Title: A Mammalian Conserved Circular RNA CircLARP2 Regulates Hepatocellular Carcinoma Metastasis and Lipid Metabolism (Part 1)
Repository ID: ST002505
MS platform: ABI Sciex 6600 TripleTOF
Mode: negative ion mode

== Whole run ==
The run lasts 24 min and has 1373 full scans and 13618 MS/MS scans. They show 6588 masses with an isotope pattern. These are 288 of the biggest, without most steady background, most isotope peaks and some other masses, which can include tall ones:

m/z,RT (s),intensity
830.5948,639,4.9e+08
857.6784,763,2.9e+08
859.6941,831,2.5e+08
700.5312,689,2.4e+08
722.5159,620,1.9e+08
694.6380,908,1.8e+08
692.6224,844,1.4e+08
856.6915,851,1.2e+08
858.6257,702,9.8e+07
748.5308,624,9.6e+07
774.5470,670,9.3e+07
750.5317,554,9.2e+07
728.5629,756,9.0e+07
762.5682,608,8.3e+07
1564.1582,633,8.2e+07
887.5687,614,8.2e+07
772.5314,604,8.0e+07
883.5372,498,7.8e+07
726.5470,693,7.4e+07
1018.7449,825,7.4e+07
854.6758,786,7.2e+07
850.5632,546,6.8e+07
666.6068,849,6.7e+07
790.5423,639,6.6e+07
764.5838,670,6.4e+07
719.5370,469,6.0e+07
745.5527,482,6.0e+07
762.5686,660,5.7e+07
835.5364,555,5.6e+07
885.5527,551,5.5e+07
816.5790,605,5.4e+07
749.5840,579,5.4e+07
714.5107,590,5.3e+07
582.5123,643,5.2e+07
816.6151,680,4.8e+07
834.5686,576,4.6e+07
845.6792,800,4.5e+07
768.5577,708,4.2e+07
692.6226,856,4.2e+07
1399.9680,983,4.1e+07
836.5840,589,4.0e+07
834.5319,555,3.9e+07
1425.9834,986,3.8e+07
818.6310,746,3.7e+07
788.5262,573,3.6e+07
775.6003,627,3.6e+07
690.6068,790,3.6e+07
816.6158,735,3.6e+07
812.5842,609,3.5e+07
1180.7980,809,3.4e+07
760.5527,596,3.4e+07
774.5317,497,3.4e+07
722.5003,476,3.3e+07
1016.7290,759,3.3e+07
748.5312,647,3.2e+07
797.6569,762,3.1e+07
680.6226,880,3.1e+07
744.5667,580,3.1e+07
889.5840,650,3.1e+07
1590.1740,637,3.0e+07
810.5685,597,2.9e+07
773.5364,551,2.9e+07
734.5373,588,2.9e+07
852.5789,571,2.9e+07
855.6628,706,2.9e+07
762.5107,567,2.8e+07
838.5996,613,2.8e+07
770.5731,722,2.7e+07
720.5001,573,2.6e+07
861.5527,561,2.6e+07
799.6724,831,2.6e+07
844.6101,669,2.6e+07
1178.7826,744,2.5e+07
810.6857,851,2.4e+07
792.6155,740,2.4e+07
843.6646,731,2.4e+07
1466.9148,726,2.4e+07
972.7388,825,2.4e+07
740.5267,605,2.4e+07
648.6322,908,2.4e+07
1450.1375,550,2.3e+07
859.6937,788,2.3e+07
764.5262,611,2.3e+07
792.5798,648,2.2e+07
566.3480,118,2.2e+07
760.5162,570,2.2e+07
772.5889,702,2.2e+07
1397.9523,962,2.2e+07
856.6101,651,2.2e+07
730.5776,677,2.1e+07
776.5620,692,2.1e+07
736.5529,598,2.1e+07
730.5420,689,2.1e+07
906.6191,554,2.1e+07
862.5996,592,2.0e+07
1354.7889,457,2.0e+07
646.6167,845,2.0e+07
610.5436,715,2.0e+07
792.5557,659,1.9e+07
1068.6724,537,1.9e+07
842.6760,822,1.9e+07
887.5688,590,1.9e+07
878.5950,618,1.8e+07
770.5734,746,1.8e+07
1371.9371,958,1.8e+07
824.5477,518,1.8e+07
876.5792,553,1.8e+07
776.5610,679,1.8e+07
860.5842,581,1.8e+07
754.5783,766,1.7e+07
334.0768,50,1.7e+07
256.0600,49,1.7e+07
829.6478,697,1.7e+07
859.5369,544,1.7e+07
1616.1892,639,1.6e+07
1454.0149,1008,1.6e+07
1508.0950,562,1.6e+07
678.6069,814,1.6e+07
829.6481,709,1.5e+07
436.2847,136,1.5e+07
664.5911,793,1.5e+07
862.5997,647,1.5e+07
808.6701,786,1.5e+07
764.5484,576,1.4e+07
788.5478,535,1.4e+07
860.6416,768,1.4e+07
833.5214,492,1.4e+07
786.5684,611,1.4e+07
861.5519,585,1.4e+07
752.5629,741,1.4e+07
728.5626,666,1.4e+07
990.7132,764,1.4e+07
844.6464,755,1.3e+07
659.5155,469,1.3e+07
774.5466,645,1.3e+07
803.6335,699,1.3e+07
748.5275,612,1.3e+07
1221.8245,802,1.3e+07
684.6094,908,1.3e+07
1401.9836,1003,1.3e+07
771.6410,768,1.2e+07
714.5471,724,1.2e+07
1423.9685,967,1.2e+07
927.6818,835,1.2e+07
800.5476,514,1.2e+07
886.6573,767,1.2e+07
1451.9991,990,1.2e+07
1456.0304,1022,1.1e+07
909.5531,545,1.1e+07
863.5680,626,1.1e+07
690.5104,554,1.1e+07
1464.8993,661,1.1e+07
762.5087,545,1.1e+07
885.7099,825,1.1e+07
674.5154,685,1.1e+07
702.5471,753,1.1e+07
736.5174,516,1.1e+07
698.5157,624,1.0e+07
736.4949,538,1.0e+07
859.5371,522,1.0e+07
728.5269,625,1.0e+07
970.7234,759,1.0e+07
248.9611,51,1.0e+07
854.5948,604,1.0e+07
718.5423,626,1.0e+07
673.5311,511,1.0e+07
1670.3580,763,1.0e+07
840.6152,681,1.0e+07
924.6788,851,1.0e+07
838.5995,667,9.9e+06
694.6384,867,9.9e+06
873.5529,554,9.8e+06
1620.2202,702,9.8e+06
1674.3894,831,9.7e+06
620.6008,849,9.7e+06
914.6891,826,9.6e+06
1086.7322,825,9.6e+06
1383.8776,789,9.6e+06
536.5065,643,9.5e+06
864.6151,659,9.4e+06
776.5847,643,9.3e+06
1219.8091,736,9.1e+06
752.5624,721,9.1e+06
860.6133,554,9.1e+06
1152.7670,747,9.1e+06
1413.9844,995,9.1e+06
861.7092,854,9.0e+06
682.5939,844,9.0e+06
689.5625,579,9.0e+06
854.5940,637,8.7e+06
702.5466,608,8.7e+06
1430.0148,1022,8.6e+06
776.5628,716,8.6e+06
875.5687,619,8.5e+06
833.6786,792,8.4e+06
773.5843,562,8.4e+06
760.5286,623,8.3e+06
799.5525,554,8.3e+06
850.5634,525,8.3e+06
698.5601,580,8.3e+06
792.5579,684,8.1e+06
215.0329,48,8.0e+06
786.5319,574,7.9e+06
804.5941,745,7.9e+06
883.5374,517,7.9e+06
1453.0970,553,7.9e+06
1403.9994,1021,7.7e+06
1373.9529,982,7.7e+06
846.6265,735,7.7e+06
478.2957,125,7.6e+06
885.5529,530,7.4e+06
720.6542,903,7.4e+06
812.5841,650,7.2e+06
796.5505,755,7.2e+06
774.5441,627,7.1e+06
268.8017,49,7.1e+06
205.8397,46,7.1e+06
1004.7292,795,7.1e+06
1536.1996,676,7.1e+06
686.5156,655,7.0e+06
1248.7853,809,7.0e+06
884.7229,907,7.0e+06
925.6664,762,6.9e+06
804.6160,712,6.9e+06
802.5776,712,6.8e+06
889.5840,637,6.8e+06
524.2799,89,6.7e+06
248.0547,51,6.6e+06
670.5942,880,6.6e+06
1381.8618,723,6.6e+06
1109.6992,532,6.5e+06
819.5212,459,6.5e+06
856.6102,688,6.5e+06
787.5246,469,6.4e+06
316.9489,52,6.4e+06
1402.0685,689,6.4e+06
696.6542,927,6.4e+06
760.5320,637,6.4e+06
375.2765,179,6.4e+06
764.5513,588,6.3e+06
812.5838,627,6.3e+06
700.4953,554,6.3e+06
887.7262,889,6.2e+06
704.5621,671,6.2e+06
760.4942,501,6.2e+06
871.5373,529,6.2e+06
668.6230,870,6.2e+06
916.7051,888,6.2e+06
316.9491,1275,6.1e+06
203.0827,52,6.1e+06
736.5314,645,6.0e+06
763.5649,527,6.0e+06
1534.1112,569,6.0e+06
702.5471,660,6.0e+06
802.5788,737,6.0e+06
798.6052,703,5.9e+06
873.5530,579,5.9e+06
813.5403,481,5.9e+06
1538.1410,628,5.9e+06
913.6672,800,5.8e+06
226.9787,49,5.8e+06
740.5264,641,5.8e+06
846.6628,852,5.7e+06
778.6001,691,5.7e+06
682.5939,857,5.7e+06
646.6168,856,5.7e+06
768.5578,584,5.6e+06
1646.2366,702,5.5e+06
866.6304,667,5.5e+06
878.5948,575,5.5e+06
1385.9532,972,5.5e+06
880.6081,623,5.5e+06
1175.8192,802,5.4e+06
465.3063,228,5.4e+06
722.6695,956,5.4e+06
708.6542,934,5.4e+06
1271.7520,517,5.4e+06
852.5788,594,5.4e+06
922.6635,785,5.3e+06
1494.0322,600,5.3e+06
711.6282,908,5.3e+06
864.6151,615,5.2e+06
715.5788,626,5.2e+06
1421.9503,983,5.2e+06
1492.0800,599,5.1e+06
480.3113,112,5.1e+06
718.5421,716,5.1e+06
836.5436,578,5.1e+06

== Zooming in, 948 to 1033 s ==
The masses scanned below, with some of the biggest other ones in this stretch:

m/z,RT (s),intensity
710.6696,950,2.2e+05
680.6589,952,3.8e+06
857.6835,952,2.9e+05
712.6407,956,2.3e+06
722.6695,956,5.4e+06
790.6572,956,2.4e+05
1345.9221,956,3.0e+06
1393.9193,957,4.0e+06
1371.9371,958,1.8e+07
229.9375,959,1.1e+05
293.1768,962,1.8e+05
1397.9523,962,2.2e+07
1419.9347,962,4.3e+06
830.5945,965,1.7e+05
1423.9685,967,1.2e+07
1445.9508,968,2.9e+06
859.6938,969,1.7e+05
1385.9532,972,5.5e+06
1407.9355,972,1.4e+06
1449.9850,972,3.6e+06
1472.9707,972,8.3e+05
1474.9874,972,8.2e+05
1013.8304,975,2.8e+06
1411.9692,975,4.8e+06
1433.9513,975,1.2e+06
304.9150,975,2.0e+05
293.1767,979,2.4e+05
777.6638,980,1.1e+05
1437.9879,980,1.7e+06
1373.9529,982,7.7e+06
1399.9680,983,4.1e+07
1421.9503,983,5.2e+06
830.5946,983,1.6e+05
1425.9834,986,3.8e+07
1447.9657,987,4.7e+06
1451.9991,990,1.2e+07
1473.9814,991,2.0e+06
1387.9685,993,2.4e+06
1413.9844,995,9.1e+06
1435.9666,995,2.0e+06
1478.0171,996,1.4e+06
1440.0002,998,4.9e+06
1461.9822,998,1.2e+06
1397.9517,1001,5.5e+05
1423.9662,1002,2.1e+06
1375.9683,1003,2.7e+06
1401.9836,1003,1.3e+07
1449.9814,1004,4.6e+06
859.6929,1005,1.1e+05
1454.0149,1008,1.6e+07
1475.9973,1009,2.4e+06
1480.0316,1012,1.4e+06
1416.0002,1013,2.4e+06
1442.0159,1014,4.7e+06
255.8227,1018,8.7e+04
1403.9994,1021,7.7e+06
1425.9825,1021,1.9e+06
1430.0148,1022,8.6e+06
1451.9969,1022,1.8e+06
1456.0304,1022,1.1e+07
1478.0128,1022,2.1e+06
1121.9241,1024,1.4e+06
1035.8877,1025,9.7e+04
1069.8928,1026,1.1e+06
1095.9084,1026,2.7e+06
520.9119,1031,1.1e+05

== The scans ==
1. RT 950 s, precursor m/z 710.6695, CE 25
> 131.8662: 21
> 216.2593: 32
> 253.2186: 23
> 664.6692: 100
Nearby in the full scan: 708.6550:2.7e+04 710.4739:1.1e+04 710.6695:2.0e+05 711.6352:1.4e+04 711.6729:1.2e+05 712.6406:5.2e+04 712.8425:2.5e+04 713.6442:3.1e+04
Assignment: Ion formula C44H88NO5-; adduct and structure open.

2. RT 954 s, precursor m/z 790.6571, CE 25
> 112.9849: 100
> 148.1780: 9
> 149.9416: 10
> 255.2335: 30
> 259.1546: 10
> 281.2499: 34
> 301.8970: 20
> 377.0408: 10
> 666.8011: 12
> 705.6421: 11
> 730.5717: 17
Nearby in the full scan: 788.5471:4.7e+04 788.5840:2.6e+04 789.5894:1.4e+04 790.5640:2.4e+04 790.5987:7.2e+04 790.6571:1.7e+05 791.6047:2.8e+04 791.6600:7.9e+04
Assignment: A weak lead: Cer 44:1;O2, C44H87NO3, [M+CF3COO]-. Another ion of the same compound would help confirm this.
Peak assignments:
m/z 705.6421 C45H85O5- (CH2F3N lost)
m/z 281.2499 C18H33O2-
m/z 255.2335 C16H31O2-
m/z 112.9849 C2F3O2-

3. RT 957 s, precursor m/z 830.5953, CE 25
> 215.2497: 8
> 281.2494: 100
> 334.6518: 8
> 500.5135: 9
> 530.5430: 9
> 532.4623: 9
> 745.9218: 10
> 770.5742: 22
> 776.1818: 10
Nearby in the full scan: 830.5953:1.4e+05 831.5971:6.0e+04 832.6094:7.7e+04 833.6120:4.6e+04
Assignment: phosphatidylcholine; PC 18:1_18:1; C44H84NO8P; [M+HCOO]-. Chain lengths come from the fragments; sn-positions and double-bond positions are open.
Peak assignments:
m/z 770.5742 C43H81NO8P- (C2H4O2 lost)
m/z 281.2494 C18H33O2-

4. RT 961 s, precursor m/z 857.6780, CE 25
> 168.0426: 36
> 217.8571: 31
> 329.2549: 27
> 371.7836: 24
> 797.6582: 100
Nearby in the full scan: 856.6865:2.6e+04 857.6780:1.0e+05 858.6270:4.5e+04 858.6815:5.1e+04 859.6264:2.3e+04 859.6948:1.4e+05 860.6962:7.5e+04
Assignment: SM 42:2;O2, C47H93N2O6P, [M+HCOO]-; sphingomyelin by its class-specific fragments.
Peak assignments:
m/z 797.6582 C46H90N2O6P- (C2H4O2 lost)
m/z 168.0426 C8H8O4-•

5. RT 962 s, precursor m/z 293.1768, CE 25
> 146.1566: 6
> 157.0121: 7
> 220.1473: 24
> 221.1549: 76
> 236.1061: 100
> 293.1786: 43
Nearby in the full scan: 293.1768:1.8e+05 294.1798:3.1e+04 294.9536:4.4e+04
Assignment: Ion formula C17H25O4-; adduct and structure open.
Peak assignments:
m/z 293.1786 precursor
m/z 236.1061 C13H16O4-•
m/z 221.1549 C14H21O2- (C3H4O2 lost)
m/z 220.1473 C14H20O2-•

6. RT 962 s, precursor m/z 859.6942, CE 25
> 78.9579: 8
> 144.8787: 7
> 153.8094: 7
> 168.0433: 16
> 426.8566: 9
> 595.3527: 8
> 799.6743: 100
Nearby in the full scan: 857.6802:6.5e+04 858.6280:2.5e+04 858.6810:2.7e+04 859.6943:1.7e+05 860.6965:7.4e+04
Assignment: [M+HCOO]- of SM 42:1;O2, C47H95N2O6P (rule-based lipid annotation).
Peak assignments:
m/z 799.6743 C46H92N2O6P- (C2H4O2 lost)
m/z 168.0433 C4H11NO4P-

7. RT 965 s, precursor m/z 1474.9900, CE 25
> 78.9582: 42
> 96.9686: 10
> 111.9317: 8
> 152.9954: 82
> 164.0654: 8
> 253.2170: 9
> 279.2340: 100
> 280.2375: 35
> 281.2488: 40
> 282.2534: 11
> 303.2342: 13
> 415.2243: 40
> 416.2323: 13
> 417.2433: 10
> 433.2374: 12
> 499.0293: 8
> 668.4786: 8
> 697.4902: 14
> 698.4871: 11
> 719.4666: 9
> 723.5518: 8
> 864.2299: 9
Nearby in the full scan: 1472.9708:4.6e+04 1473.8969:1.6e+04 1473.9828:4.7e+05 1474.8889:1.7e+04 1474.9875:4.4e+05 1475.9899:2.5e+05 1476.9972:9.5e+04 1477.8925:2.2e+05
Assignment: Tentative composition C83H143O17P2-. What was isolated is the M+1 isotope of that ion.

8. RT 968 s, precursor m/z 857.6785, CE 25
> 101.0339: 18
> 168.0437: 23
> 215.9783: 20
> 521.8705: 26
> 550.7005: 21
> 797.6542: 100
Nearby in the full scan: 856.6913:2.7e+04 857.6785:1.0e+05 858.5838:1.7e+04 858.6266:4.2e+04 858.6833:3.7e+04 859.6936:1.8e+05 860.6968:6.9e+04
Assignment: [M+HCOO]- of SM 42:2;O2, C47H93N2O6P (rule-based lipid annotation).
Peak assignments:
m/z 797.6542 C46H90N2O6P- (C2H4O2 lost)
m/z 168.0437 C4H11NO4P-

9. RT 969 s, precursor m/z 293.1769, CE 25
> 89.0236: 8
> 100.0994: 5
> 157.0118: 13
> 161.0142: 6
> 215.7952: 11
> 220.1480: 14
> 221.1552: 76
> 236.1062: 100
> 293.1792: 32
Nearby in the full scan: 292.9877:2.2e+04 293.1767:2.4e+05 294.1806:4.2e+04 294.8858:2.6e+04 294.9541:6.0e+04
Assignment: Likely formula C17H26O4 ([M-H]-, ion C17H25O4-).
Peak assignments:
m/z 293.1792 precursor
m/z 236.1062 C13H16O4-•
m/z 221.1552 C14H21O2- (C3H4O2 lost)
m/z 220.1480 C14H20O2-•

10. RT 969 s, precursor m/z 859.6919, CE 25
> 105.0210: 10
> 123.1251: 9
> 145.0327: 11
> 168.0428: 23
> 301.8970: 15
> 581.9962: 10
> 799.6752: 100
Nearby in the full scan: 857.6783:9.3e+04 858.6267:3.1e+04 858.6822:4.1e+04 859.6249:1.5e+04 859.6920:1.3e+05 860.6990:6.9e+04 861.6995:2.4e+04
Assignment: Lipid: SM 42:1;O2 (C47H95N2O6P, [M+HCOO]-). Only the total of carbons and double bonds is known.
Peak assignments:
m/z 168.0428 C4H11NO4P-

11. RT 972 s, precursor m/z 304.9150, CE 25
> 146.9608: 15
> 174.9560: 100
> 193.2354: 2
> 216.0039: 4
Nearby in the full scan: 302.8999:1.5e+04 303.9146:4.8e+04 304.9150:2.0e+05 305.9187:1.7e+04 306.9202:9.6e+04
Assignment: Reads as inorganic or metal-containing ion.

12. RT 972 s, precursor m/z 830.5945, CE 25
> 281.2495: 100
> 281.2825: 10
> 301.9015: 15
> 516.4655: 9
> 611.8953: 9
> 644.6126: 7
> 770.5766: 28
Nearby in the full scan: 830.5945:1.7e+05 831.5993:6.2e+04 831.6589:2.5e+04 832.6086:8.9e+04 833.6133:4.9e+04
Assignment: The fragments point to phosphatidylcholine: PC 18:1_18:1, C44H84NO8P, [M+HCOO]-.
Peak assignments:
m/z 516.4655 C30H62NO5-
m/z 281.2495 C18H33O2-

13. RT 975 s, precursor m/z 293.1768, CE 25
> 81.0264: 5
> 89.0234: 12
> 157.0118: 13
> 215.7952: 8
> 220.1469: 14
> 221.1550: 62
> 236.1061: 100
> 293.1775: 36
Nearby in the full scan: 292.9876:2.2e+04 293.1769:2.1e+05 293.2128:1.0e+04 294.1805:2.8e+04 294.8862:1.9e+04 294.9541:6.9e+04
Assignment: Likely formula C17H26O4 ([M-H]-, ion C17H25O4-).
Peak assignments:
m/z 293.1775 precursor
m/z 236.1061 C13H16O4-•
m/z 221.1550 C14H21O2- (C3H4O2 lost)
m/z 220.1469 C14H20O2-•

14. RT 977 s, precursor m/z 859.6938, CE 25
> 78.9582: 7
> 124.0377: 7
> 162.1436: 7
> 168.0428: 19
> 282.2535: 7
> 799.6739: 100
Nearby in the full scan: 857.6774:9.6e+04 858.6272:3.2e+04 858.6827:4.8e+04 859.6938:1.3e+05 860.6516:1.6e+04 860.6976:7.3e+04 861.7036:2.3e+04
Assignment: Level 3: SM 42:1;O2 | C47H95N2O6P | [M+HCOO]-.
Peak assignments:
m/z 799.6739 C46H92N2O6P- (C2H4O2 lost)
m/z 168.0428 C4H11NO4P-

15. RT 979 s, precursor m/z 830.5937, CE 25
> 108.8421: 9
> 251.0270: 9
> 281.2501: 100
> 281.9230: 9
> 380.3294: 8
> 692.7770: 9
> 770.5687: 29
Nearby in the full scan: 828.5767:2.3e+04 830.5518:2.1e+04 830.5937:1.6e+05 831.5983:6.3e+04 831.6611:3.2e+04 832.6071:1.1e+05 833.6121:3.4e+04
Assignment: Lipid: PC 18:1_18:1 (C44H84NO8P, [M+HCOO]-).
Peak assignments:
m/z 281.2501 C18H33O2-

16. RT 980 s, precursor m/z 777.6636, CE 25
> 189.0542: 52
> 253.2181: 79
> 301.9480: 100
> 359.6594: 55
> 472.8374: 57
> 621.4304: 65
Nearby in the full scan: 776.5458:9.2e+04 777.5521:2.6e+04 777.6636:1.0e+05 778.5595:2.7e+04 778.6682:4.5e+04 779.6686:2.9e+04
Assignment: Tentative composition C48H89O7-. Some main peaks are unassigned, so the spectrum may be mixed.

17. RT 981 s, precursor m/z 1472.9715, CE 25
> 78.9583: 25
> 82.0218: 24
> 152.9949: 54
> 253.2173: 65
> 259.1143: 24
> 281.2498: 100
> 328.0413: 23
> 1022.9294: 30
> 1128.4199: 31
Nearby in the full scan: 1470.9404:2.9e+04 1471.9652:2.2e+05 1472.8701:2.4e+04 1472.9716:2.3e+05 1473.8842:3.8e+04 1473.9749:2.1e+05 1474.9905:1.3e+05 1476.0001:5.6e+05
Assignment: A weak lead: CL 74:10, C83H142O17P2, [M-H]-. What was isolated is the M+1 isotope of that ion.

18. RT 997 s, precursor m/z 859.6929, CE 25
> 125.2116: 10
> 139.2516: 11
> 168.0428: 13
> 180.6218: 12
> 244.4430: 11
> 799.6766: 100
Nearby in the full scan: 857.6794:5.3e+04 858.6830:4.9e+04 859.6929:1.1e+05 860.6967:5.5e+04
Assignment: Ion formula C48H96N2O8P-; adduct and structure open.

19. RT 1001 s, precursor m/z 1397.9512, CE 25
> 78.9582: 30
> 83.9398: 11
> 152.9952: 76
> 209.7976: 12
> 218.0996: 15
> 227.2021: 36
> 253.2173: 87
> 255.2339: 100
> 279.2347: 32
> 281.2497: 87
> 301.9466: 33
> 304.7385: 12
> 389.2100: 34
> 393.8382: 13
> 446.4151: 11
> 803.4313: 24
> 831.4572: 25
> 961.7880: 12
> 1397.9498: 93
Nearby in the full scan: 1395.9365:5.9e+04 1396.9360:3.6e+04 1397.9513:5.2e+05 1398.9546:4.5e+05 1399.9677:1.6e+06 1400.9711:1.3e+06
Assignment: Likely formula C77H140O17P2 ([M-H]-, ion C77H139O17P2-). A better scan would help confirm this.
Peak assignments:
m/z 1397.9498 precursor
m/z 446.4151 C30H54O2-•
m/z 389.2100 C19H34O6P-
m/z 281.2497 C18H33O2-
m/z 279.2347 C18H31O2-
m/z 255.2339 C16H31O2-
m/z 253.2173 C16H29O2-
m/z 227.2021 C14H27O2-

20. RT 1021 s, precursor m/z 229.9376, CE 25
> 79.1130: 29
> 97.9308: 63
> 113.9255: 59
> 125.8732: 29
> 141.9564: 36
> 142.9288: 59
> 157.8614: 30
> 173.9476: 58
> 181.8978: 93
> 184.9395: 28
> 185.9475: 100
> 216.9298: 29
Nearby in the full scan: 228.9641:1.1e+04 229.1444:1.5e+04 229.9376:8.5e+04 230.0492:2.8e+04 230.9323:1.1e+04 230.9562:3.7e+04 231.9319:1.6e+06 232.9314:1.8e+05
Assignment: Reads as inorganic or metal-containing ion.

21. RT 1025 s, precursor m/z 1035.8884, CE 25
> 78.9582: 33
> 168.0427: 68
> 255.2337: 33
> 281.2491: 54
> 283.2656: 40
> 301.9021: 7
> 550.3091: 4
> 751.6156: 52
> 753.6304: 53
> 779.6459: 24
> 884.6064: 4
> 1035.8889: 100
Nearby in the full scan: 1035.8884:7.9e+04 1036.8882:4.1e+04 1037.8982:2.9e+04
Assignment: Tentative composition C62H120N2O7P-. Another ion of the same compound would help confirm this.
Peak assignments:
m/z 1035.8889 precursor
m/z 779.6459 C46H88N2O5P-
m/z 753.6304 C44H86N2O5P-
m/z 751.6156 C44H84N2O5P-
m/z 283.2656 C18H35O2-
m/z 281.2491 C18H33O2-
m/z 255.2337 C16H31O2-
m/z 168.0427 C4H11NO4P-

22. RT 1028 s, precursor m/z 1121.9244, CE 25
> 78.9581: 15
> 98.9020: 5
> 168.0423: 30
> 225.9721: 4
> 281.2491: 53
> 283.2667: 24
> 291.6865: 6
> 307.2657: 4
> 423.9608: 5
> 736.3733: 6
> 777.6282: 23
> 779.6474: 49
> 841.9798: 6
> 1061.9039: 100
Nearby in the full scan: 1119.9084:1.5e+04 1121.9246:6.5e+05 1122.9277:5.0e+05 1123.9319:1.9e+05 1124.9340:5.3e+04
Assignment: Losses from the precursor: C2H4O2 to 1061.9039. No formula scored well. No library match.

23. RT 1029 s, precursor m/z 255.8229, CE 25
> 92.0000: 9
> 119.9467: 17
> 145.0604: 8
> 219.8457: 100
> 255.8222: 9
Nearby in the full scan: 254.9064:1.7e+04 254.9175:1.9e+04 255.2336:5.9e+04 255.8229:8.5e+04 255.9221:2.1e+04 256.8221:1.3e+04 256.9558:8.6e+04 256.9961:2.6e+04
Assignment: Reads as inorganic or metal-containing ion.

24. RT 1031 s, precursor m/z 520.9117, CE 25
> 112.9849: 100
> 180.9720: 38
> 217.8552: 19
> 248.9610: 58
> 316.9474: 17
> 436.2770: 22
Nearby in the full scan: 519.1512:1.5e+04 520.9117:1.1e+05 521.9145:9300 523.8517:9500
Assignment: Reads as inorganic or metal-containing ion.

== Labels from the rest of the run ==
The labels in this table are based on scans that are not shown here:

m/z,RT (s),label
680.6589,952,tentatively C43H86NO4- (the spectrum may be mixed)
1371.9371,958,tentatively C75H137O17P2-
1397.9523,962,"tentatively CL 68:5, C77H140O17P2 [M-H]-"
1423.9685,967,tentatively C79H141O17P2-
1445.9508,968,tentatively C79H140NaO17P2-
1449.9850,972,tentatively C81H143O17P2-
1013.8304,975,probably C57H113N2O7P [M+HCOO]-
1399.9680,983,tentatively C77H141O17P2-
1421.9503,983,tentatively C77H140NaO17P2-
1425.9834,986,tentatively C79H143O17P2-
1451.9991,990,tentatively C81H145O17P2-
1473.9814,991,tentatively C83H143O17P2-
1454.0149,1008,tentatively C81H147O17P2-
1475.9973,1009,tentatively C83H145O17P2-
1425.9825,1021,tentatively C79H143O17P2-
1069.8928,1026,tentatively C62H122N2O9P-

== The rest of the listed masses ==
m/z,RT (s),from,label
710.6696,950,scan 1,probably C44H88NO5-
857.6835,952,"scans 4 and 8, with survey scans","probably an isotope peak of 856.6838, and not the ion that its scan alone suggests"
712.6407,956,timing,probably [M+Cl]- of the molecule that gives 790.6572 (tentatively Cer 44:1;O2)
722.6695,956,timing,probably [M+HCOO]- of the molecule that gives 790.6572 (tentatively Cer 44:1;O2)
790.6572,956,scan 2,"tentatively Cer 44:1;O2, C44H87NO3 [M+CF3COO]-"
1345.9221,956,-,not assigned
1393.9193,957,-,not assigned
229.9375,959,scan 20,probably an inorganic or metal-containing ion
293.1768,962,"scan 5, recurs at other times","C17H25O4- (perhaps background, or a peak's tail)"
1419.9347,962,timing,probably [M+Na-2H]- of the molecule that gives 1397.9523 (tentatively CL 68:5)
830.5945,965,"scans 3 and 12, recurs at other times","PC 18:1_18:1, C44H84NO8P [M+HCOO]- (perhaps background, or a peak's tail)"
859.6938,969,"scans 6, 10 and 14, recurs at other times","SM 42:1;O2, C47H95N2O6P [M+HCOO]- (perhaps background, or a peak's tail)"
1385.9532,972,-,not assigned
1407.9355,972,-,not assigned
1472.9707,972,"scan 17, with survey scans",probably an isotope peak of 1471.9683
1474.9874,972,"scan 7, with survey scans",probably an isotope peak of 1473.9814
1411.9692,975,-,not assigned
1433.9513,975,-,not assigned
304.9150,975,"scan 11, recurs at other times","probably an inorganic or metal-containing ion (perhaps background, or a peak's tail)"
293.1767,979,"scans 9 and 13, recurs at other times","probably C17H26O4 [M-H]- (perhaps background, or a peak's tail)"
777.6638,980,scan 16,tentatively C48H89O7- (the spectrum may be mixed)
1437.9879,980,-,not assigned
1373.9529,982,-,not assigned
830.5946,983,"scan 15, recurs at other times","PC 18:1_18:1, C44H84NO8P [M+HCOO]- (perhaps background, or a peak's tail)"
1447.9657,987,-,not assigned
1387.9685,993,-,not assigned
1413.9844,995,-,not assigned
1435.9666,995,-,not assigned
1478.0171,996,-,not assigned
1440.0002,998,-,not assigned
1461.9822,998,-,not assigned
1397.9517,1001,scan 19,probably C77H140O17P2 [M-H]-
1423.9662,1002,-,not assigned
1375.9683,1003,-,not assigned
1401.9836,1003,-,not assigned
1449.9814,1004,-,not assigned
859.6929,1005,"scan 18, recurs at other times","probably C48H96N2O8P- (perhaps background, or a peak's tail)"
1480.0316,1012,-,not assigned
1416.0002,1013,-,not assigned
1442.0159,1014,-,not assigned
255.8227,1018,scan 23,probably an inorganic or metal-containing ion
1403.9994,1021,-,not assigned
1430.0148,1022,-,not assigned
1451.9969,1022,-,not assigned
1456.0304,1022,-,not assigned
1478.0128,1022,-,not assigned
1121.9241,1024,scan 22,not assigned
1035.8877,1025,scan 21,tentatively C62H120N2O7P-
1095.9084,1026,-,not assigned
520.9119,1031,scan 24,probably an inorganic or metal-containing ion

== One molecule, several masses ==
- At 956 s, 3 masses probably come from one molecule, tentatively Cer 44:1;O2 (C44H87NO3): 790.6572 [M+CF3COO]-, 722.6695 [M+HCOO]- and 712.6407 [M+Cl]-.
- At 962 s, 2 masses probably come from one molecule, tentatively CL 68:5 (C77H140O17P2): 1397.9523 [M-H]- and 1419.9347 [M+Na-2H]-.